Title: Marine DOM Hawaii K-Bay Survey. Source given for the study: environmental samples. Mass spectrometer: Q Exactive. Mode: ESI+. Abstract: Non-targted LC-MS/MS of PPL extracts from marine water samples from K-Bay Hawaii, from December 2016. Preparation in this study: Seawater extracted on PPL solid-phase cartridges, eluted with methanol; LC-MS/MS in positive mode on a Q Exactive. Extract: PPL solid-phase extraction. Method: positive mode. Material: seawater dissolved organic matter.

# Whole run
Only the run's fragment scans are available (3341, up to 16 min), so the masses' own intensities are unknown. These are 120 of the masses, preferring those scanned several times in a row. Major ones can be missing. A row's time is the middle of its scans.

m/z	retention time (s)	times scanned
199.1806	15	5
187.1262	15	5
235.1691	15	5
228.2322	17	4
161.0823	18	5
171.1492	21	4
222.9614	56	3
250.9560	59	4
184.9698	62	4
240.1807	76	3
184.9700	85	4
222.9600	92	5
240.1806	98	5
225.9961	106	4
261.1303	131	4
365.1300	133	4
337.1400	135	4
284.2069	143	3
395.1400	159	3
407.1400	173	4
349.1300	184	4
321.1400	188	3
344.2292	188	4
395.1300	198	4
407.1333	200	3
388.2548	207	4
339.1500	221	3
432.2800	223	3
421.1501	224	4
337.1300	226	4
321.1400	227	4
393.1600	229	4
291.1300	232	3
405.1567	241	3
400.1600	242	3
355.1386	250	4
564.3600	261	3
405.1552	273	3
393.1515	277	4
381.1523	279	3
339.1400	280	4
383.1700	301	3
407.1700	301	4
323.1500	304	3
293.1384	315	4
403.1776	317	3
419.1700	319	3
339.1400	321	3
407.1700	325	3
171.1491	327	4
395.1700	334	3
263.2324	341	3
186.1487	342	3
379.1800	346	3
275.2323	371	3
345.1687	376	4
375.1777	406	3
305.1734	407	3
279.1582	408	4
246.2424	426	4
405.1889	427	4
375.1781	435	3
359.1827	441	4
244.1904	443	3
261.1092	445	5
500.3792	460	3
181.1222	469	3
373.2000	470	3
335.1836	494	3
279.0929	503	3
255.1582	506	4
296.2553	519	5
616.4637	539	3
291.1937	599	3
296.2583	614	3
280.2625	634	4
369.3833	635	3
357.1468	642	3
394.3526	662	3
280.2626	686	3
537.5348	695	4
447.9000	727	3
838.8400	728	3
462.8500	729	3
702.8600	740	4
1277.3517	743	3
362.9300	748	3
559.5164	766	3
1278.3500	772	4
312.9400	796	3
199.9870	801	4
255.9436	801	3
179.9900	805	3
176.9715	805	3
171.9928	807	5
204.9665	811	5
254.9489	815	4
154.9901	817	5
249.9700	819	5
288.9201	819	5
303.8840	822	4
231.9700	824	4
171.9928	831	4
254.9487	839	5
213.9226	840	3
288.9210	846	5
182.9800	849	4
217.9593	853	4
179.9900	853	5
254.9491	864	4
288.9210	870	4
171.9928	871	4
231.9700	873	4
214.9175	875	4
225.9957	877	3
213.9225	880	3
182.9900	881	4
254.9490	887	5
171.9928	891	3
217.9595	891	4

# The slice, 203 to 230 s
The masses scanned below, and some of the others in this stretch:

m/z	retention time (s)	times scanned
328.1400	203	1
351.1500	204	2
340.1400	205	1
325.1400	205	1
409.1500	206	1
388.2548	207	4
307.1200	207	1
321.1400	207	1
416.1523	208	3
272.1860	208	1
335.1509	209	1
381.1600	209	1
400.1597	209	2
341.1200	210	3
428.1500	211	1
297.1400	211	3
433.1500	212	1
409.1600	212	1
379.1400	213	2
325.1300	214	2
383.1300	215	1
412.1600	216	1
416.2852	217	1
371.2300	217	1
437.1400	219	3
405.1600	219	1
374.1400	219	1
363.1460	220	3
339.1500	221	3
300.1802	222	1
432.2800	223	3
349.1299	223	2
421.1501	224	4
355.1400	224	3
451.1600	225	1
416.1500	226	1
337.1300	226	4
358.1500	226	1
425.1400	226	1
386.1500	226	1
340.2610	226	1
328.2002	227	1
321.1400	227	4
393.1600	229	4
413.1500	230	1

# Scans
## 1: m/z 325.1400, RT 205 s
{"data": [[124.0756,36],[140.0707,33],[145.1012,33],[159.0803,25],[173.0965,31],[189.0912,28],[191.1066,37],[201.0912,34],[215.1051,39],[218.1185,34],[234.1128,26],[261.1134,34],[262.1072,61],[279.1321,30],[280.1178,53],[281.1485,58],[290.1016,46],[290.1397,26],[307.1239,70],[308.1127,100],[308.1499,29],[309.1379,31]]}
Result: Likely calcium adduct ion: CaC12H26N2O4Na+.

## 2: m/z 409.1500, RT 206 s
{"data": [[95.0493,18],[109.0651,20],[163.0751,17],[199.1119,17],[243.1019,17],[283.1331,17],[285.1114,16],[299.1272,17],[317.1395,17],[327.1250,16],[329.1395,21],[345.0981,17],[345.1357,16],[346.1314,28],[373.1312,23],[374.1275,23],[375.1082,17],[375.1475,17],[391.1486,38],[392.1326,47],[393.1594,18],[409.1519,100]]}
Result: Likely formula C20H24O9 ([M+H]+, ion C20H25O9+). This scan alone may not settle the call.
Peaks: 409.1519 precursor; 375.1082 C19H19O8+; 345.1357 C19H21O6+ (loss of CH2O2 + H2O); 345.0981 C18H17O7+; 329.1395 C19H21O5+ (loss of CH4O4); 327.1250 C19H19O5+; 317.1395 C18H21O5+ (loss of C2H4O4); 299.1272 C18H19O4+; 285.1114 C17H17O4+; 283.1331 C18H19O3+; 243.1019 C15H15O3+; 199.1119 C14H15O+; 163.0751 C10H11O2+; 109.0651 C7H9O+; 95.0493 C6H7O+

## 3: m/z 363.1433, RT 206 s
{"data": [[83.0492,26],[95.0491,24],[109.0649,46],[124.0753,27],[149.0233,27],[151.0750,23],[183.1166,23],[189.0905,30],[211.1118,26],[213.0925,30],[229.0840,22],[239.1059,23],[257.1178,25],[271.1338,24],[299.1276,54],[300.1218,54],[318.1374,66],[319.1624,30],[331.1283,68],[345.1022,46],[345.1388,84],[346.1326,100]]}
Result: Mass differences fit CH2O2 + H2O to 299.1276. No confident formula. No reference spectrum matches.

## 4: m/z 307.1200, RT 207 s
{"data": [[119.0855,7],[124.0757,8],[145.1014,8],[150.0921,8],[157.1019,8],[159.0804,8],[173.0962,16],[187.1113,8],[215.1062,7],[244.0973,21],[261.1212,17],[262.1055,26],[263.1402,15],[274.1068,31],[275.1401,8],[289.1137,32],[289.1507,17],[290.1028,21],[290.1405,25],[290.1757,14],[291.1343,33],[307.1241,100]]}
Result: Small ions: 157.1019 C12H13+, 150.0921 C9H12NO+, 145.1014 C11H13+, 119.0855 C9H11+. No confident formula. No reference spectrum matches.

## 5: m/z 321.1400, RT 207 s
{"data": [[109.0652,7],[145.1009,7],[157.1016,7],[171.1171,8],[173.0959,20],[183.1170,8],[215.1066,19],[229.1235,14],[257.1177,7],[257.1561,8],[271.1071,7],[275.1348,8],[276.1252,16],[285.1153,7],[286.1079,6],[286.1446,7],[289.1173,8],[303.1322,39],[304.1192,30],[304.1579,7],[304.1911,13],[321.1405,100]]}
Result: Reads as metal adduct ion.

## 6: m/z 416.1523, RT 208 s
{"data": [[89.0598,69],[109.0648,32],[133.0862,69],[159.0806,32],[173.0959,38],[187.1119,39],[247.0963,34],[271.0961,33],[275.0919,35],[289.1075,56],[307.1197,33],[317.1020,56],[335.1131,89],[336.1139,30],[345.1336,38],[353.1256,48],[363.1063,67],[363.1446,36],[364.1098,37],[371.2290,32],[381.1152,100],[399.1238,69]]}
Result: Best ion formula, uncertain: C18H26NO10+. This scan alone may not settle the call.
Peaks: 363.1063 C18H19O8+ (loss of 2 H2O + NH3); 353.1256 C17H21O8+ (loss of CH5NO2); 335.1131 C17H19O7+; 317.1020 C17H17O6+; 307.1197 C16H19O6+; 289.1075 C16H17O5+; 275.0919 C15H15O5+; 271.0961 C16H15O4+; 247.0963 C14H15O4+; 187.1119 C13H15O+; 173.0959 C12H13O+; 159.0806 C11H11O+; 133.0862 C6H13O3+; 109.0648 C7H9O+; 89.0598 C4H9O2+

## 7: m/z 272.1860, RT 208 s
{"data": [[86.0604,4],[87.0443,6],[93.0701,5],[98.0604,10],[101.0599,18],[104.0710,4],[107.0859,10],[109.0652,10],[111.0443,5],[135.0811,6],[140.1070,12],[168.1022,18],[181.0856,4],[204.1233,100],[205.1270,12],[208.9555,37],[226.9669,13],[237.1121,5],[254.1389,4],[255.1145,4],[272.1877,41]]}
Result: Best ion formula, uncertain: C14H26NO4+. This scan alone may not settle the call.
Peaks: 272.1877 precursor; 204.1233 C9H18NO4+ (loss of C5H8); 168.1022 C9H14NO2+; 140.1070 C8H14NO+; 135.0811 C9H11O+; 111.0443 C6H7O2+; 109.0652 C7H9O+; 107.0859 C8H11+; 104.0710 C4H10NO2+; 101.0599 C5H9O2+; 98.0604 C5H8NO+; 93.0701 C7H9+; 87.0443 C4H7O2+; 86.0604 C4H8NO+

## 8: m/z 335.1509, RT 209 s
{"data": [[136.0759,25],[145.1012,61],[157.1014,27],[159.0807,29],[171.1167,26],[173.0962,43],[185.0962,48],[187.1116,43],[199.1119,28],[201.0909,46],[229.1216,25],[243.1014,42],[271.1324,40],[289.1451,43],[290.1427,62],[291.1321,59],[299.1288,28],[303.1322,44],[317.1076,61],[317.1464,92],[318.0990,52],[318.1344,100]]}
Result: Mass differences fit 2 H2O to 299.1288, CH2O2 to 289.1451. Small ions: 171.1167 C13H15+, 157.1014 C12H13+, 145.1012 C11H13+. No confident formula. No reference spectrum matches.

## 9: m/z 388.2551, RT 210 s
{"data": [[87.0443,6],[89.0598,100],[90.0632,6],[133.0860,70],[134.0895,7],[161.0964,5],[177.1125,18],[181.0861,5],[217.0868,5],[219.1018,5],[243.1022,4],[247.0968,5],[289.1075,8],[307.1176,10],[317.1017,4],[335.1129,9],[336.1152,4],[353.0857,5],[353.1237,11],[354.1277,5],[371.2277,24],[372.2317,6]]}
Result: Likely Octaethylene glycol, OCCOCCOCCOCCOCCOCCOCCOCCO (C16H34O9, [M+NH4]+).
Peaks: 371.2277 C16H35O9+ (loss of NH3); 181.0861 C10H13O3+; 177.1125 C8H17O4+; 161.0964 C11H13O+; 133.0860 C6H13O3+; 89.0598 C4H9O2+; 87.0443 C4H7O2+
Ranked candidates for C16H34O9 [M+NH4]+: Octaethylene glycol, OCCOCCOCCOCCOCCOCCOCCOCCO (88%); not listed (12%)

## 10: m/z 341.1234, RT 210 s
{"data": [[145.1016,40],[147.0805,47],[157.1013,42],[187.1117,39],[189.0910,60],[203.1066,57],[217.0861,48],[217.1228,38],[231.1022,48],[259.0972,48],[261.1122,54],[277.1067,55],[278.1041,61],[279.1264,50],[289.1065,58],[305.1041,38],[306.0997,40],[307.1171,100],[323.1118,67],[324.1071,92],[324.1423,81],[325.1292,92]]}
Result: Mass differences fit H2O to 323.1118, 2 H2O to 305.1041, CH2O2 + H2O to 277.1067. Small ions: 145.1016 C11H13+. No confident formula. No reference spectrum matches.

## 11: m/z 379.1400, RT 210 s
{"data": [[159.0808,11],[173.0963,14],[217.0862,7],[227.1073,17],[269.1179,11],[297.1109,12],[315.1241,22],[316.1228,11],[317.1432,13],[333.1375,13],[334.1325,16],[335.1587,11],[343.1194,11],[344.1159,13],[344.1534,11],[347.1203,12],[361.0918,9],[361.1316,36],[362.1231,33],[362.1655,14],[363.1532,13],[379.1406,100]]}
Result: Likely formula C19H22O8 ([M+H]+, ion C19H23O8+). This scan alone may not settle the call.
Peaks: 379.1406 precursor; 343.1194 C19H19O6+ (loss of 2 H2O); 315.1241 C18H19O5+ (loss of CH2O2 + H2O); 297.1109 C18H17O4+; 269.1179 C17H17O3+; 227.1073 C15H15O2+; 217.0862 C13H13O3+; 173.0963 C12H13O+; 159.0808 C11H11O+

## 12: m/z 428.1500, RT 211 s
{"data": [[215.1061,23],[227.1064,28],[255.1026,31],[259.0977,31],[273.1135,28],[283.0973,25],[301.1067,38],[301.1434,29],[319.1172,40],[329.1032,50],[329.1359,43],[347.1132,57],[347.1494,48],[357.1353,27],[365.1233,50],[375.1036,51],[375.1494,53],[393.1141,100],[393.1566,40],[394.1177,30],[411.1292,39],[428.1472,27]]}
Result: Mass differences fit H2O + NH3 to 393.1141. No confident formula. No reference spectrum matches.

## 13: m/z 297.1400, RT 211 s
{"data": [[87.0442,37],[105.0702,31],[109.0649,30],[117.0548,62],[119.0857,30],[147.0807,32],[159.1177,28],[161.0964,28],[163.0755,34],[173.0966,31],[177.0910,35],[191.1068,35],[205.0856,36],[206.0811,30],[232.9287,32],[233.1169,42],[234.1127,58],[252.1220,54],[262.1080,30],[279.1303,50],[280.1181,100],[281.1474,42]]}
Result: Likely calcium adduct ion: CaC11H29O4S+.

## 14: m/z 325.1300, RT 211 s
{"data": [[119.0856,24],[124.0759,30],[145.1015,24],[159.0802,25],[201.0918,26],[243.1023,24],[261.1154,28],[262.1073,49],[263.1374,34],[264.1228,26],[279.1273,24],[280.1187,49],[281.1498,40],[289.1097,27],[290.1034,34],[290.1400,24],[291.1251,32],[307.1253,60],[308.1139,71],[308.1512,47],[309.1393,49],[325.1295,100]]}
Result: Likely calcium adduct ion: CaC13H23N3O4+.

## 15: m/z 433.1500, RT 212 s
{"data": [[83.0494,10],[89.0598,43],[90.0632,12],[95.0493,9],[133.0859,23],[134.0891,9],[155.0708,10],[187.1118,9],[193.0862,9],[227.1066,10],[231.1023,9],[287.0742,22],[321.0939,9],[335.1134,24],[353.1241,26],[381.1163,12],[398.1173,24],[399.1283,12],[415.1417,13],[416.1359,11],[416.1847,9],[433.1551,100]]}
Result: Mass differences fit H2O to 415.1417. Small ions: 155.0708 C8H11O3+, 89.0598 C4H9O2+. Often a marker: 89.0598 (polyethylene glycol unit); isomers are possible. No confident formula. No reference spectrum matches.

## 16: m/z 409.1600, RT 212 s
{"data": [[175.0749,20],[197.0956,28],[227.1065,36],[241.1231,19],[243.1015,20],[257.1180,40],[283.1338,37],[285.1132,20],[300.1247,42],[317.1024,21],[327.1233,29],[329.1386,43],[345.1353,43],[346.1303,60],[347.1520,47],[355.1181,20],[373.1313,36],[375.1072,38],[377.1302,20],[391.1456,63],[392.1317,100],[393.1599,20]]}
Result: Best ion formula, uncertain: C19H25N2O8+. This scan alone may not settle the call.
Peaks: 392.1317 C19H22NO8+ (loss of NH3); 346.1303 C18H20NO6+ (loss of CH5NO2); 317.1024 C17H17O6+ (loss of C2H8N2O2); 300.1247 C17H18NO4+; 285.1132 C17H17O4+; 283.1338 C18H19O3+; 257.1180 C16H17O3+; 243.1015 C15H15O3+; 241.1231 C16H17O2+; 227.1065 C15H15O2+; 197.0956 C14H13O+; 175.0749 C11H11O2+

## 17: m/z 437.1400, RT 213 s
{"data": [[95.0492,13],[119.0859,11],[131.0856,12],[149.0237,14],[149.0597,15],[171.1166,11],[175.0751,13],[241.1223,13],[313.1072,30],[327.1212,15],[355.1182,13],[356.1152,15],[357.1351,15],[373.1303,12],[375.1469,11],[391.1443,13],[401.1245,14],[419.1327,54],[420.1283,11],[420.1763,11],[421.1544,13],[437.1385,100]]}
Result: Small ions: 171.1166 C13H15+, 131.0856 C10H11+, 119.0859 C9H11+. Candidate ion formulas, none certain: C23H19F2N4O3+ 0.25. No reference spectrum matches.

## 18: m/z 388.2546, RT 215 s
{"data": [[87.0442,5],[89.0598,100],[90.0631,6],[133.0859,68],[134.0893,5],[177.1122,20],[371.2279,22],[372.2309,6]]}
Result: Likely Octaethylene glycol, OCCOCCOCCOCCOCCOCCOCCOCCO (C16H34O9, [M+NH4]+).
Peaks: 371.2279 C16H35O9+ (loss of NH3); 177.1122 C8H17O4+; 133.0859 C6H13O3+; 89.0598 C4H9O2+; 87.0442 C4H7O2+
Ranked candidates for C16H34O9 [M+NH4]+: Octaethylene glycol, OCCOCCOCCOCCOCCOCCOCCOCCO (90%); not listed (10%)

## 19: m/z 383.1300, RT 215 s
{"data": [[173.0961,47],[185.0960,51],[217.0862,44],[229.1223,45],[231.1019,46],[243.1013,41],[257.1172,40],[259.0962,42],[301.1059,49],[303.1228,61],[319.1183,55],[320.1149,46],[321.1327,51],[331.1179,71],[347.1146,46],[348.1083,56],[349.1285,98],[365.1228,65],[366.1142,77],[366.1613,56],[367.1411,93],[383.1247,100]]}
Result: Likely calcium adduct ion: CaC16H27N2O4S+.

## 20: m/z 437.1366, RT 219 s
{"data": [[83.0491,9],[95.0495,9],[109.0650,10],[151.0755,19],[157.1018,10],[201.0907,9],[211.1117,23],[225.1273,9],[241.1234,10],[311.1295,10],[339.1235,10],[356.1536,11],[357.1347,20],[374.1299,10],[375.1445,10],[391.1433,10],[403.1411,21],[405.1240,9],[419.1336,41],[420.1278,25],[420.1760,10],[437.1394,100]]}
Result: Small ions: 157.1018 C12H13+. No confident formula. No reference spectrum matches.

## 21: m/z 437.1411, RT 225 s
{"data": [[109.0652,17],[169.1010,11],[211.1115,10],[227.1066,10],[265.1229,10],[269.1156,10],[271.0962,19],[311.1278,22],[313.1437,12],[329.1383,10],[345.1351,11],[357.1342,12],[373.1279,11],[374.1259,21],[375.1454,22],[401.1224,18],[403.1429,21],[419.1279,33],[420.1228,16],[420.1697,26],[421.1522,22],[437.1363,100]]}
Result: Best ion formula, uncertain: C21H25O10+. This scan alone may not settle the call.
Peaks: 401.1224 C21H21O8+ (loss of 2 H2O); 375.1454 C20H23O7+ (loss of CH2O3); 373.1279 C20H21O7+ (loss of CH2O2 + H2O); 357.1342 C20H21O6+ (loss of CH4O4); 345.1351 C19H21O6+ (loss of C2H4O4); 329.1383 C19H21O5+; 313.1437 C19H21O4+; 311.1278 C19H19O4+; 271.0962 C16H15O4+; 269.1156 C17H17O3+; 265.1229 C18H17O2+; 227.1066 C15H15O2+; 211.1115 C15H15O+; 169.1010 C13H13+; 109.0652 C7H9O+

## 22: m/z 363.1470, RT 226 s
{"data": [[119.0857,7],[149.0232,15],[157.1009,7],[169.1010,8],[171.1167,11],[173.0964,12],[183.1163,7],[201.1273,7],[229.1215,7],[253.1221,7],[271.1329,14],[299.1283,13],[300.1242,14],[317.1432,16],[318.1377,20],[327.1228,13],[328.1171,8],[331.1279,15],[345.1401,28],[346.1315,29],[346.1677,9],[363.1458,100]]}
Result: Mass differences fit CH2O2 to 317.1432. Small ions: 171.1167 C13H15+, 169.1010 C13H13+, 157.1009 C12H13+, 119.0857 C9H11+. No confident formula. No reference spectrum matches.

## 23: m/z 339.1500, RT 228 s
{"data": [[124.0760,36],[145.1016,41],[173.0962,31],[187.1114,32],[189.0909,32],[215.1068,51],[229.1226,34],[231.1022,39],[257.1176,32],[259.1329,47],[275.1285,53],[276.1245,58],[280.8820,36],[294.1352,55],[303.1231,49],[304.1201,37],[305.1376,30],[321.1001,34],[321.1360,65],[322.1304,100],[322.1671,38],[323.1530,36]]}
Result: Likely calcium adduct ion: CaC13H31O5S+.

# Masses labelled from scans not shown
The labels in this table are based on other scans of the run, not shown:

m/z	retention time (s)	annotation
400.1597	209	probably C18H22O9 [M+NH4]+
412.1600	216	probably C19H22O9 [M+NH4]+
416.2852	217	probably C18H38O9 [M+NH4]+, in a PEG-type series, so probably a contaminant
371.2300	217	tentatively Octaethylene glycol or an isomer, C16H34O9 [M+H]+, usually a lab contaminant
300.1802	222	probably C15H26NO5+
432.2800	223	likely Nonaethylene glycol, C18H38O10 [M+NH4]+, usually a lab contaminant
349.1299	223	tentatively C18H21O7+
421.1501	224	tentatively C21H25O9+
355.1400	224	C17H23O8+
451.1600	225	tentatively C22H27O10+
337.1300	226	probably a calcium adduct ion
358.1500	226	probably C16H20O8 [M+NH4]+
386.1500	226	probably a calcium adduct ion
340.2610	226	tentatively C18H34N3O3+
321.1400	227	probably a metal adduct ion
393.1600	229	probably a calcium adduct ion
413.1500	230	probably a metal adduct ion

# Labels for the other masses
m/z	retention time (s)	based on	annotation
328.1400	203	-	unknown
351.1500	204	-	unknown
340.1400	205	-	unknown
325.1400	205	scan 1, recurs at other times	probably a calcium adduct ion (perhaps background, or a peak's tail)
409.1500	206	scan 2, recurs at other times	probably C20H24O9 [M+H]+ (perhaps background, or a peak's tail)
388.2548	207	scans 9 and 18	likely Octaethylene glycol, C16H34O9 [M+NH4]+, usually a lab contaminant
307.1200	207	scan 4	unknown
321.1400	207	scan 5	probably a metal adduct ion
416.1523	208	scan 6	tentatively C18H26NO10+
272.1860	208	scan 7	tentatively C14H26NO4+
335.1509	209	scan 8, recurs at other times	unknown (perhaps background, or a peak's tail)
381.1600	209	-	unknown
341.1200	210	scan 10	unknown
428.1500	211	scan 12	unknown
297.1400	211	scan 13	probably a calcium adduct ion
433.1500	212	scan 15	unknown
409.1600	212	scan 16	tentatively C19H25N2O8+
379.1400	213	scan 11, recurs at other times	probably C19H22O8 [M+H]+ (perhaps background, or a peak's tail)
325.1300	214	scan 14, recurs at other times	probably a calcium adduct ion (perhaps background, or a peak's tail)
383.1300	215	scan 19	probably a calcium adduct ion
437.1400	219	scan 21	tentatively C21H25O10+
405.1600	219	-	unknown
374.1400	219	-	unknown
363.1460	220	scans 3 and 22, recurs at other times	unknown (perhaps background, or a peak's tail)
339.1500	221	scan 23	probably a calcium adduct ion
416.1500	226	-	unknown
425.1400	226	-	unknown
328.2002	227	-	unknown